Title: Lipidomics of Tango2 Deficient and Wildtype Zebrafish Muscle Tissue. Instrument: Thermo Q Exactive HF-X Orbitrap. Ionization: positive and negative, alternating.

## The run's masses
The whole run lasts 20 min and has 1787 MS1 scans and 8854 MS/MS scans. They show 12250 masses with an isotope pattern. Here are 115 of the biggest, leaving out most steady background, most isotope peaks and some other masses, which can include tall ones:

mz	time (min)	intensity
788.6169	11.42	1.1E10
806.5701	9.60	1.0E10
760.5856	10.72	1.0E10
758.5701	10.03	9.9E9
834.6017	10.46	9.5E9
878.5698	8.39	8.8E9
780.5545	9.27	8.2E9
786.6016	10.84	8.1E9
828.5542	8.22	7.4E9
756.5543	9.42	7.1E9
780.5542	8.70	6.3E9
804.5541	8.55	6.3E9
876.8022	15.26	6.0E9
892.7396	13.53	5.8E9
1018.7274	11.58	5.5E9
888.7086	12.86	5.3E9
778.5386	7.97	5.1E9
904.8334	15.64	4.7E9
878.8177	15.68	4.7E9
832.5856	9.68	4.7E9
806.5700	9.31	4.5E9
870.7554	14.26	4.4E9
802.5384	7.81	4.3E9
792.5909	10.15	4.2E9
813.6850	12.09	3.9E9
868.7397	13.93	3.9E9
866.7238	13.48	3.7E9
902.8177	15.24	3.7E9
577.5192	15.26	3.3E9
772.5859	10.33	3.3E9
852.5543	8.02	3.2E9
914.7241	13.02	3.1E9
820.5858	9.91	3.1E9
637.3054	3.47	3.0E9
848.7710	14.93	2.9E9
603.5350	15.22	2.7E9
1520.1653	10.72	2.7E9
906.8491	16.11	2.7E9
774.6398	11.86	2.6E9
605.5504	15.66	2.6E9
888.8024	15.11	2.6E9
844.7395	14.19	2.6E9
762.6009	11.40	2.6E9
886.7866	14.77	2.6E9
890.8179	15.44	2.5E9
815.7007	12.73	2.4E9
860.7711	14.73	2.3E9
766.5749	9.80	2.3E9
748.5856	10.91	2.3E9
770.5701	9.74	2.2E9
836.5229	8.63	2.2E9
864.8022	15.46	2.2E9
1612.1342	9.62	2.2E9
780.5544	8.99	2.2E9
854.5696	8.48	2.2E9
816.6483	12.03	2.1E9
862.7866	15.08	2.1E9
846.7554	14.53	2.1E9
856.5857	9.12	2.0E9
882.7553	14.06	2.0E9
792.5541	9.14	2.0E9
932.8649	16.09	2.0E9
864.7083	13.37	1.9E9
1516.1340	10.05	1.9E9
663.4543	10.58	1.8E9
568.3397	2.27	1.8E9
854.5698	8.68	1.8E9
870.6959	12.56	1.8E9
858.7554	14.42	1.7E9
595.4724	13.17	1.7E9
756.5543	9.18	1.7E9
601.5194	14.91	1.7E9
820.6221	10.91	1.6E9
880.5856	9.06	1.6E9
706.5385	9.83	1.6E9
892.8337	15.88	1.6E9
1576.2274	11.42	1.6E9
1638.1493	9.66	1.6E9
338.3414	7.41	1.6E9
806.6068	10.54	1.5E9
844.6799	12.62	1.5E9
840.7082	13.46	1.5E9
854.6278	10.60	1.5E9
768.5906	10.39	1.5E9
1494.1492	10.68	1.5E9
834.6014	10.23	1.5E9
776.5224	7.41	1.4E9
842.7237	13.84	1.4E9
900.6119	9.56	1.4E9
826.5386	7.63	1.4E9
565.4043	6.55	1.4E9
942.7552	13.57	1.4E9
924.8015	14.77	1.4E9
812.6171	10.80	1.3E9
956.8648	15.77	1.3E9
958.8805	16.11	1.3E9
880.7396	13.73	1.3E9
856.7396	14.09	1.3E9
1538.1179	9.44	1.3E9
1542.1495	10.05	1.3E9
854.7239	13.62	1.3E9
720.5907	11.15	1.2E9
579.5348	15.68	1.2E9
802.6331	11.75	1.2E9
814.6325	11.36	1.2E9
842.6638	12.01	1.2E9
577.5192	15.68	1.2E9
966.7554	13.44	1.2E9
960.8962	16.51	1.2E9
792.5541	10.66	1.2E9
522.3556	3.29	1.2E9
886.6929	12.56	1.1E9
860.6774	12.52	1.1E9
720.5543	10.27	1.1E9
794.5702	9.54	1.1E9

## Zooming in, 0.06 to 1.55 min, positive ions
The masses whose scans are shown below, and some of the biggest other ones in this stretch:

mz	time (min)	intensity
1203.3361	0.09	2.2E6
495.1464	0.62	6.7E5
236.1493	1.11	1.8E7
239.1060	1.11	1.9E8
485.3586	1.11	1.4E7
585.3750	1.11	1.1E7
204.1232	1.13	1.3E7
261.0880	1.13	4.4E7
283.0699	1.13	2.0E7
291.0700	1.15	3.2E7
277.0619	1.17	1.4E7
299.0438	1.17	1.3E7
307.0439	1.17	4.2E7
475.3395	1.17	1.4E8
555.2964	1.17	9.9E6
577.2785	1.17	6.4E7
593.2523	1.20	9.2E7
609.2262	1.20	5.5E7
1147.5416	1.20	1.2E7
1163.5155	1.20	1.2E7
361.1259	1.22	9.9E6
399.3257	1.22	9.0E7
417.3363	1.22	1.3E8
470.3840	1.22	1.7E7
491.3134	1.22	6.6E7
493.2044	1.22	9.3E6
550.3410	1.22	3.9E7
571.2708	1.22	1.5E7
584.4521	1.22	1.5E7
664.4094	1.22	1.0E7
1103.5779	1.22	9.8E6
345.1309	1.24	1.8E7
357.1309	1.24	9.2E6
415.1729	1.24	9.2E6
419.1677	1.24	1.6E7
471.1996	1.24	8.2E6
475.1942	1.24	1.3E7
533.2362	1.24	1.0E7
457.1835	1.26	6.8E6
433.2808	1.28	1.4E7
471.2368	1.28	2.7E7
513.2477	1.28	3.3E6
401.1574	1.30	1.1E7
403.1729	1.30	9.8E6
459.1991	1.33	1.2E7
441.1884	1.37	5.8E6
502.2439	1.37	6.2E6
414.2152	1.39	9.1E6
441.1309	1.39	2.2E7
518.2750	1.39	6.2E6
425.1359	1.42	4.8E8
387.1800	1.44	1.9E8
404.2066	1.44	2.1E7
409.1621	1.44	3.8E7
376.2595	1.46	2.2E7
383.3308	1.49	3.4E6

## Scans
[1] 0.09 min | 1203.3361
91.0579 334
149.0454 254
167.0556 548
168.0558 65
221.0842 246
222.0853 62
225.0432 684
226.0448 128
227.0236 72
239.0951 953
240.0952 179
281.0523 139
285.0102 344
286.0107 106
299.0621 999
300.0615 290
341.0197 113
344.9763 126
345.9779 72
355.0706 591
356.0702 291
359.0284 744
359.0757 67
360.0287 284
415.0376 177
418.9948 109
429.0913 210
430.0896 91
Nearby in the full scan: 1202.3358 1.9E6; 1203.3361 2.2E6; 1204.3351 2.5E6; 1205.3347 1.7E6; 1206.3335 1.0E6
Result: Small ions: 168.0558 C10H6N3+, 149.0454 C5H9O5+.

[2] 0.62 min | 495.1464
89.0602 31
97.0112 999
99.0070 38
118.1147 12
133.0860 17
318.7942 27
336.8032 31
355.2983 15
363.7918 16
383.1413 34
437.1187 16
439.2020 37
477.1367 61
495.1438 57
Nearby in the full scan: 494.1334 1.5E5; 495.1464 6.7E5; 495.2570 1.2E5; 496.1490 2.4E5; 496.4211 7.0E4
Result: Formula candidates: C26H24N4NaO3S+, score 0.11.

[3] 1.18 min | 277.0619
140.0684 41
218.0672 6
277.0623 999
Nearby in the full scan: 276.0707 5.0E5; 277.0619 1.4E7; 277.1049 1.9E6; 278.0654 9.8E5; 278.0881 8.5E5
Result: The ion is C8H18KN2O4S+. Another ion of the same compound would help confirm this.

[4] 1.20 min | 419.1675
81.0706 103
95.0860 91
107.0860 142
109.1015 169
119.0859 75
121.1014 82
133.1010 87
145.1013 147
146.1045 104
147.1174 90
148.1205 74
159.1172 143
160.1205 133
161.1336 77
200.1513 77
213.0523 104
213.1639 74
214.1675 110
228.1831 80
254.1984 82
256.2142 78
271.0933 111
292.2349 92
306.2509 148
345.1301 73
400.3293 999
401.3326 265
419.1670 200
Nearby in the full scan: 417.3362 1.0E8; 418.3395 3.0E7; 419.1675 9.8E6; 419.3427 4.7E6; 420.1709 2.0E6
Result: Best ion formula, uncertain: C20H28NaO8+. Another ion of the same compound would help confirm this.

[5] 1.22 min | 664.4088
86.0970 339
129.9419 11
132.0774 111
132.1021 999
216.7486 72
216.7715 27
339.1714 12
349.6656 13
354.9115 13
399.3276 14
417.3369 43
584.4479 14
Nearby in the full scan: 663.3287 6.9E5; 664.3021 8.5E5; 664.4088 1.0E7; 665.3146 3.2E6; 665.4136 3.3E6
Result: Small ions: 132.1021 C6H14NO2+, 86.0970 C5H12N+. Possible markers: 86.0970 (leucine or isoleucine immonium). Formula candidates: C35H59N3O7P+, score 0.09.

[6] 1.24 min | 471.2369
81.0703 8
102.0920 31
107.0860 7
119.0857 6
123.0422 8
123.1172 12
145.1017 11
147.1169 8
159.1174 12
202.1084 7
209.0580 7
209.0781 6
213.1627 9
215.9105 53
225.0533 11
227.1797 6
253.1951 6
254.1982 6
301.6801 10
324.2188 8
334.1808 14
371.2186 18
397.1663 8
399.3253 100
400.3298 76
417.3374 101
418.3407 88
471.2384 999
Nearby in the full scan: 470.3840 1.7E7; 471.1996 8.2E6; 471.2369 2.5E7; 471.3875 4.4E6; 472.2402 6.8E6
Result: Small ions: 159.1174 C12H15+, 147.1169 C11H15+, 145.1017 C11H13+, 123.1172 C9H15+, 119.0857 C9H11+, 107.0860 C8H11+, 102.0920 C5H12NO+, 81.0703 C6H9+.

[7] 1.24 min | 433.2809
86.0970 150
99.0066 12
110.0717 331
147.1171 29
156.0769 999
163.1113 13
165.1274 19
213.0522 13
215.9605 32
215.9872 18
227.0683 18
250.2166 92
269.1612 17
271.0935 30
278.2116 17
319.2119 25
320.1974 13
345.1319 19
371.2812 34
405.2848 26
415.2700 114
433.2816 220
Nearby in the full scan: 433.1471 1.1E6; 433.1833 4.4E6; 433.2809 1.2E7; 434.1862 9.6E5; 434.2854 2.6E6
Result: Best ion formula, uncertain: C23H37N4O4+. Estimated probability 0.60.
Annotated peaks:
  m/z 86.0970 C5H12N+
  m/z 110.0717 C5H8N3+
  m/z 156.0769 C6H10N3O2+
  m/z 433.2816 precursor

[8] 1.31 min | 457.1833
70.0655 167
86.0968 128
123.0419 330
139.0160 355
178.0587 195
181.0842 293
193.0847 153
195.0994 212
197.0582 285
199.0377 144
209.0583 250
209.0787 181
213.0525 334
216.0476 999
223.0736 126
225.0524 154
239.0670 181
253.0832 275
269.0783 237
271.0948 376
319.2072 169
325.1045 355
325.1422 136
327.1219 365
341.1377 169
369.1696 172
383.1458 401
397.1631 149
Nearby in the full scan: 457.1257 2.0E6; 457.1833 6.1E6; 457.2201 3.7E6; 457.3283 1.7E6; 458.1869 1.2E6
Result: Small ions: 86.0968 C5H12N+, 70.0655 C4H8N+. Possible markers: 70.0655 (proline immonium). The spectrum may be mixed.

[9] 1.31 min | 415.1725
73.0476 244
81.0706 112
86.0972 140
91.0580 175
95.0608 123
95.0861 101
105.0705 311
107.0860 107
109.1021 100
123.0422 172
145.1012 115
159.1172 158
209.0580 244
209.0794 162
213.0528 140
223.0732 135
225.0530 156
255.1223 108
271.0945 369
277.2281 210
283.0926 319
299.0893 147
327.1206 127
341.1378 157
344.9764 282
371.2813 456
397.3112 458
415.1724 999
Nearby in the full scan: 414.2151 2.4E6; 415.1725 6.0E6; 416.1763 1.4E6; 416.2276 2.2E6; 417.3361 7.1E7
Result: Small ions: 159.1172 C12H15+, 145.1012 C11H13+, 109.1021 C8H13+, 107.0860 C8H11+, 105.0705 C8H9+, 95.0861 C7H11+, 95.0608 C5H7N2+, 86.0972 C5H12N+, 81.0706 C6H9+. Possible markers: 86.0972 (leucine or isoleucine immonium).

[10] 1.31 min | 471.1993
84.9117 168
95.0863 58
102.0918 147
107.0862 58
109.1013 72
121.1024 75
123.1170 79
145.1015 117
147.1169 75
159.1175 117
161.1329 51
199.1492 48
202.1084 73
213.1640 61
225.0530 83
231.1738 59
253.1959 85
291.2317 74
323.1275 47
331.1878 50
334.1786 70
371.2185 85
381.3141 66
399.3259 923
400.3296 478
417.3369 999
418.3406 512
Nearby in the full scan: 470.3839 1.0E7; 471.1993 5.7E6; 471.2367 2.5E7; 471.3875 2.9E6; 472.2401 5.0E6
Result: Small ions: 161.1329 C12H17+, 159.1175 C12H15+, 147.1169 C11H15+, 145.1015 C11H13+, 123.1170 C9H15+, 109.1013 C8H13+, 107.0862 C8H11+, 102.0918 C5H12NO+, 95.0863 C7H11+. The spectrum may be mixed.

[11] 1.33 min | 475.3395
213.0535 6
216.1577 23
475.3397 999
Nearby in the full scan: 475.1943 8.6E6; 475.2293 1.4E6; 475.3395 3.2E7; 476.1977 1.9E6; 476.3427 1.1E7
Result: The ion is C27H48NaO5+. Another ion of the same compound would help confirm this.

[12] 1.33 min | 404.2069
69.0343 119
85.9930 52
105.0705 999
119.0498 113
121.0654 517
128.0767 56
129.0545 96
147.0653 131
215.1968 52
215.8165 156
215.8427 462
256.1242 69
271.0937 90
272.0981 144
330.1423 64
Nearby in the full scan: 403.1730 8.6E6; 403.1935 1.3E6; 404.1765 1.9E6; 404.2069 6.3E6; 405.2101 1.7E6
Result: Ion C22H30NO6+, likely [M+NH4]+ of C22H26O6; structure open. Estimated probability 0.72.
Possible structures for C22H26O6 [M+NH4]+ (probability):
  Cc1ccc(C2OC3COC(c4ccc(C)cc4)OC3C(C(O)CO)O2)cc1, p=0.27
  Cc1ccc(C2OCC(C(O)C(O)C3COC(c4ccc(C)cc4)O3)O2)cc1, p=0.07
  Cc1ccccc1C1(C)OC2COC(c3ccccc3)OC2C(C(O)CO)O1, p=0.04
  Cc1ccc(C2OCC(C3OC(c4ccc(C)cc4)OC3C(O)CO)O2)cc1, p=0.03
  not listed, p=0.59
Annotated peaks:
  m/z 69.0343 C4H5O+
  m/z 105.0705 C8H9+
  m/z 119.0498 C8H7O+
  m/z 121.0654 C8H9O+
  m/z 129.0545 C6H9O3+
  m/z 147.0653 C6H11O4+

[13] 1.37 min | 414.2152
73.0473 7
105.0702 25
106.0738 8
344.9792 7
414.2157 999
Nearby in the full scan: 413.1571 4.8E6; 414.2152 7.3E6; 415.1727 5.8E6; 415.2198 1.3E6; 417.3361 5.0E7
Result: Tentatively CC(C)(C)C(=O)Nc1cc(NC(=O)C(C)(C)C)cc(NC(=O)C(C)(C)C)c1 (C21H33N3O3, [M+K]+). Another ion of the same compound would help confirm this. Estimated probability 0.70.
Annotated peaks:
  m/z 105.0702 C8H9+
  m/z 414.2157 precursor

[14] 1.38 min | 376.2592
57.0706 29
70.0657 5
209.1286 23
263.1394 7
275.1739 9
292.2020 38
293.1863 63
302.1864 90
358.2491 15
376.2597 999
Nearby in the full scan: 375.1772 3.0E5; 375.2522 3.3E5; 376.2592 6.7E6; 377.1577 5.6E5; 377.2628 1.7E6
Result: The ion is C21H34N3O3+.

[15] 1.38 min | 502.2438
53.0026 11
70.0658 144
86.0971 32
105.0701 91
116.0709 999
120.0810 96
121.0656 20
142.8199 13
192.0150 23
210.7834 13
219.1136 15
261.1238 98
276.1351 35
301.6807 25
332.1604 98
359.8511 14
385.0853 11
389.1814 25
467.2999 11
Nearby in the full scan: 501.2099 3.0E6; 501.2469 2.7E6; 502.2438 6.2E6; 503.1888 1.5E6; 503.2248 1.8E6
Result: Small ions: 120.0810 C8H10N+, 116.0709 C5H10NO2+, 105.0701 C8H9+, 70.0658 C4H8N+. Formula candidates: C19H42N3O8P2+, score 0.36.

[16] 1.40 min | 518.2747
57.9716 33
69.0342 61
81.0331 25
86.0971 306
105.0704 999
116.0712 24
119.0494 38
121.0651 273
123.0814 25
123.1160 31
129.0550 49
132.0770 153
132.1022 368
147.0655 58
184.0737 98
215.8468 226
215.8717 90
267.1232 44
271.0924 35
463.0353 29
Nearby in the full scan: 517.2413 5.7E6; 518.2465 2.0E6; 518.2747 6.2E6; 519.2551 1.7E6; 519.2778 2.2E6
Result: Small ions: 132.1022 C6H14NO2+, 121.0651 C8H9O+, 105.0704 C8H9+, 86.0971 C5H12N+, 69.0342 C4H5O+.

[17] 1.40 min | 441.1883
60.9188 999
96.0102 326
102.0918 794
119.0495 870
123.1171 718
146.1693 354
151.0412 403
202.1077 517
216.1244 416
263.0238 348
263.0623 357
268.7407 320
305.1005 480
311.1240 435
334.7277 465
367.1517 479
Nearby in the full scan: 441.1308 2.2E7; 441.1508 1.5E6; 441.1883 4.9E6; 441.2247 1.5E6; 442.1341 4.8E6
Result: Best ion formula, uncertain: C23H30NaO7+. Another ion of the same compound would help confirm this. The spectrum may be mixed.

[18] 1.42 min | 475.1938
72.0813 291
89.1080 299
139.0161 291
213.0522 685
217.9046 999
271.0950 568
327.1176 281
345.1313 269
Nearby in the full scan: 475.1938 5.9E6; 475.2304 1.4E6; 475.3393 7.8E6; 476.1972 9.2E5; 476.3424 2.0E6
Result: Best ion formula, uncertain: C23H32NaO9+. Another ion of the same compound would help confirm this. The spectrum may be mixed.

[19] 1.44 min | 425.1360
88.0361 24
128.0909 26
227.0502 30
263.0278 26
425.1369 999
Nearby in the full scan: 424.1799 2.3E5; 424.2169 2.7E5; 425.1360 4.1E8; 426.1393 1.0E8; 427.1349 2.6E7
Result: Comes out with scan 12, and together they fit one molecule, C22H26O6, as [M+NH4]+ there and [M+K]+ here. So this ion is probably C22H26KO6+.

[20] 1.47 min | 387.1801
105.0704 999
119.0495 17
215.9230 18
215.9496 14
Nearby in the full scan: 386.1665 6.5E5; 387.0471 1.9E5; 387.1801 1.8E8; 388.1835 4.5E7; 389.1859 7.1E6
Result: Appears at about the same time as scan 12, and together they fit one molecule, C22H26O6, as [M+NH4]+ there and [M+H]+ here. Tentatively Cc1ccc(C2OC3COC(c4ccc(C)cc4)OC3C(C(O)CO)O2)cc1 (C22H26O6, [M+H]+). Estimated probability 0.69.
Possible structures for C22H26O6 [M+H]+ (probability):
  Cc1ccc(C2OC3COC(c4ccc(C)cc4)OC3C(C(O)CO)O2)cc1, p=0.69
  not listed, p=0.31
Annotated peaks:
  m/z 105.0704 C8H9+

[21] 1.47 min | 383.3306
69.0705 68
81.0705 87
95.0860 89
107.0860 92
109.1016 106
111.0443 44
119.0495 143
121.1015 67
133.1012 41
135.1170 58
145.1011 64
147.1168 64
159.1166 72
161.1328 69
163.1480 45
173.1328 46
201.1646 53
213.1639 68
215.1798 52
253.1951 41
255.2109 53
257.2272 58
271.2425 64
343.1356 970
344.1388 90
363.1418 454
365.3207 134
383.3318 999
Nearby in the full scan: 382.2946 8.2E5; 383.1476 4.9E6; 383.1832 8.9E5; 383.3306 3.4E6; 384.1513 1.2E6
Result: Best ion formula, uncertain: C27H43O+. The spectrum may be mixed.

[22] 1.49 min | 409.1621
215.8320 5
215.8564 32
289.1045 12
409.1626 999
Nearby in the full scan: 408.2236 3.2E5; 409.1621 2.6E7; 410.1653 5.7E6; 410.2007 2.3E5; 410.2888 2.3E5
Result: Elutes with scan 20, and the two masses fit one molecule, C22H26O6, as [M+H]+ there and [M+Na]+ here. So this ion is probably C22H26NaO6+.

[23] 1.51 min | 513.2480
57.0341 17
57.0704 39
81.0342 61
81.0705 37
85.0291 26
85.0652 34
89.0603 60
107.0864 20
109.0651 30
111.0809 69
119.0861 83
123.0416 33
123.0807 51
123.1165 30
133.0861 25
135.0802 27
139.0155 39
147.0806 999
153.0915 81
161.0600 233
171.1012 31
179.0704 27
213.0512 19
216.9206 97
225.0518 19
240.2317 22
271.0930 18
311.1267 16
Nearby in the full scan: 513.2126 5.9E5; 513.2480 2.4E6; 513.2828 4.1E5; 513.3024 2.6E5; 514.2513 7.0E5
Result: Small ions: 123.0807 C8H11O+, 119.0861 C9H11+, 111.0809 C7H11O+, 89.0603 C4H9O2+, 81.0342 C5H5O+.

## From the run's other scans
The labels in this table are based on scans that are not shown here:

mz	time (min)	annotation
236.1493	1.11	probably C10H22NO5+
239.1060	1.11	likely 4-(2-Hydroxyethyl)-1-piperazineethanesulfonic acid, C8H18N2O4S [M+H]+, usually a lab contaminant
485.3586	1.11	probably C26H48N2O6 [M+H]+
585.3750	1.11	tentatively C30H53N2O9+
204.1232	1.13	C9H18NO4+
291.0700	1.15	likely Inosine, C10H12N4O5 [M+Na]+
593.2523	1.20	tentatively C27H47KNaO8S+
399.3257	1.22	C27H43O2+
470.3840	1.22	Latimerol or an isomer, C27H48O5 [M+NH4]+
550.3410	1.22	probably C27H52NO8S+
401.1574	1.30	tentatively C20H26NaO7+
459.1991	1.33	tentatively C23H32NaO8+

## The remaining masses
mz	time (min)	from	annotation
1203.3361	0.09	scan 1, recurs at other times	unknown (perhaps background, or a peak's tail)
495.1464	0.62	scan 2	unknown
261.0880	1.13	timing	probably [M+Na]+ of the molecule that gives 239.1060 (C8H18N2O4S), usually a lab contaminant
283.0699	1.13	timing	probably [M+2Na-H]+ of the molecule that gives 239.1060 (C8H18N2O4S), usually a lab contaminant
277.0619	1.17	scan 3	probably C8H18KN2O4S+
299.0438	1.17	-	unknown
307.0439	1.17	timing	probably [M+K]+ of the molecule that gives 291.0700 (likely Inosine)
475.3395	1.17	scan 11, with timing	probably [M+Na]+ of the molecule that gives 470.3840 (Latimerol or an isomer)
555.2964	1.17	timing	probably [M+Na]+ of the molecule that gives 550.3410 (C27H48O8S)
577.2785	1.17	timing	probably [M+2Na-H]+ of the molecule that gives 550.3410 (C27H48O8S)
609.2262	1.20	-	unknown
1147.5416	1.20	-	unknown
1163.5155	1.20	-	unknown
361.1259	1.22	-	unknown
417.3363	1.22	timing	probably [M+H-2H2O]+ of the molecule that gives 470.3840 (Latimerol or an isomer)
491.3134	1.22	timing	probably [M+K]+ of the molecule that gives 470.3840 (Latimerol or an isomer)
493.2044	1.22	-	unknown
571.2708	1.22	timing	probably [M+K]+ of the molecule that gives 550.3410 (C27H48O8S)
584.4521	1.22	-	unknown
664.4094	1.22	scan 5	unknown
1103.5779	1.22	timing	probably [2M+K]+ of the molecule that gives 550.3410 (C27H48O8S)
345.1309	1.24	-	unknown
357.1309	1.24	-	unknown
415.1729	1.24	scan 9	unknown
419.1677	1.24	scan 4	tentatively C20H28NaO8+
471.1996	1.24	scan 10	unknown
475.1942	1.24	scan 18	tentatively C23H32NaO9+ (the spectrum may be mixed)
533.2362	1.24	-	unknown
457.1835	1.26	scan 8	unknown
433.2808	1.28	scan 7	tentatively C23H37N4O4+
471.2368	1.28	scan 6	unknown
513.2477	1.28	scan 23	unknown
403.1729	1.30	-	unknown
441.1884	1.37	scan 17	tentatively C23H30NaO7+ (the spectrum may be mixed)
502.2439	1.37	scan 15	unknown
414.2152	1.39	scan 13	tentatively CC(C)(C)C(=O)Nc1cc(NC(=O)C(C)(C)C)cc(NC(=O)C(C)(C)C)c1, C21H33N3O3 [M+K]+, usually a lab contaminant
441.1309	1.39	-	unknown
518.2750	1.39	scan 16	unknown
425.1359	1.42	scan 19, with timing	probably [M+K]+ of the molecule that gives 387.1800 (C22H26O6)
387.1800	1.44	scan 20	tentatively Cc1ccc(C2OC3COC(c4ccc(C)cc4)OC3C(C(O)CO)O2)cc1, C22H26O6 [M+H]+
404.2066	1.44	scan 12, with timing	probably [M+NH4]+ of the molecule that gives 387.1800 (C22H26O6)
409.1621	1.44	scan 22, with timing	probably [M+Na]+ of the molecule that gives 387.1800 (C22H26O6)
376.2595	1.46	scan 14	probably C21H34N3O3+
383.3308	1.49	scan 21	tentatively C27H43O+ (the spectrum may be mixed)

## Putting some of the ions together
- At 1.11 min, 3 masses probably come from one molecule, likely 4-(2-Hydroxyethyl)-1-piperazineethanesulfonic acid (C8H18N2O4S), usually a lab contaminant: 239.1060 [M+H]+, 261.0880 [M+Na]+ and 283.0699 [M+2Na-H]+.
- At 1.15 min, 2 masses probably come from one molecule, likely Inosine (C10H12N4O5): 291.0700 [M+Na]+ and 307.0439 [M+K]+.
- At 1.22 min, 4 masses probably come from one molecule, Latimerol or an isomer (C27H48O5): 470.3840 [M+NH4]+, 475.3395 [M+Na]+, 491.3134 [M+K]+ and 417.3363 [M+H-2H2O]+.
- At 1.22 min, 5 masses probably come from one molecule, C27H48O8S: 550.3410 [M+NH4]+, 555.2964 [M+Na]+, 571.2708 [M+K]+, 577.2785 [M+2Na-H]+ and 1103.5779 [2M+K]+.
- At 1.44 min, 4 masses probably come from one molecule, tentatively Cc1ccc(C2OC3COC(c4ccc(C)cc4)OC3C(C(O)CO)O2)cc1 (C22H26O6): 387.1800 [M+H]+, 409.1621 [M+Na]+, 404.2066 [M+NH4]+ and 425.1359 [M+K]+.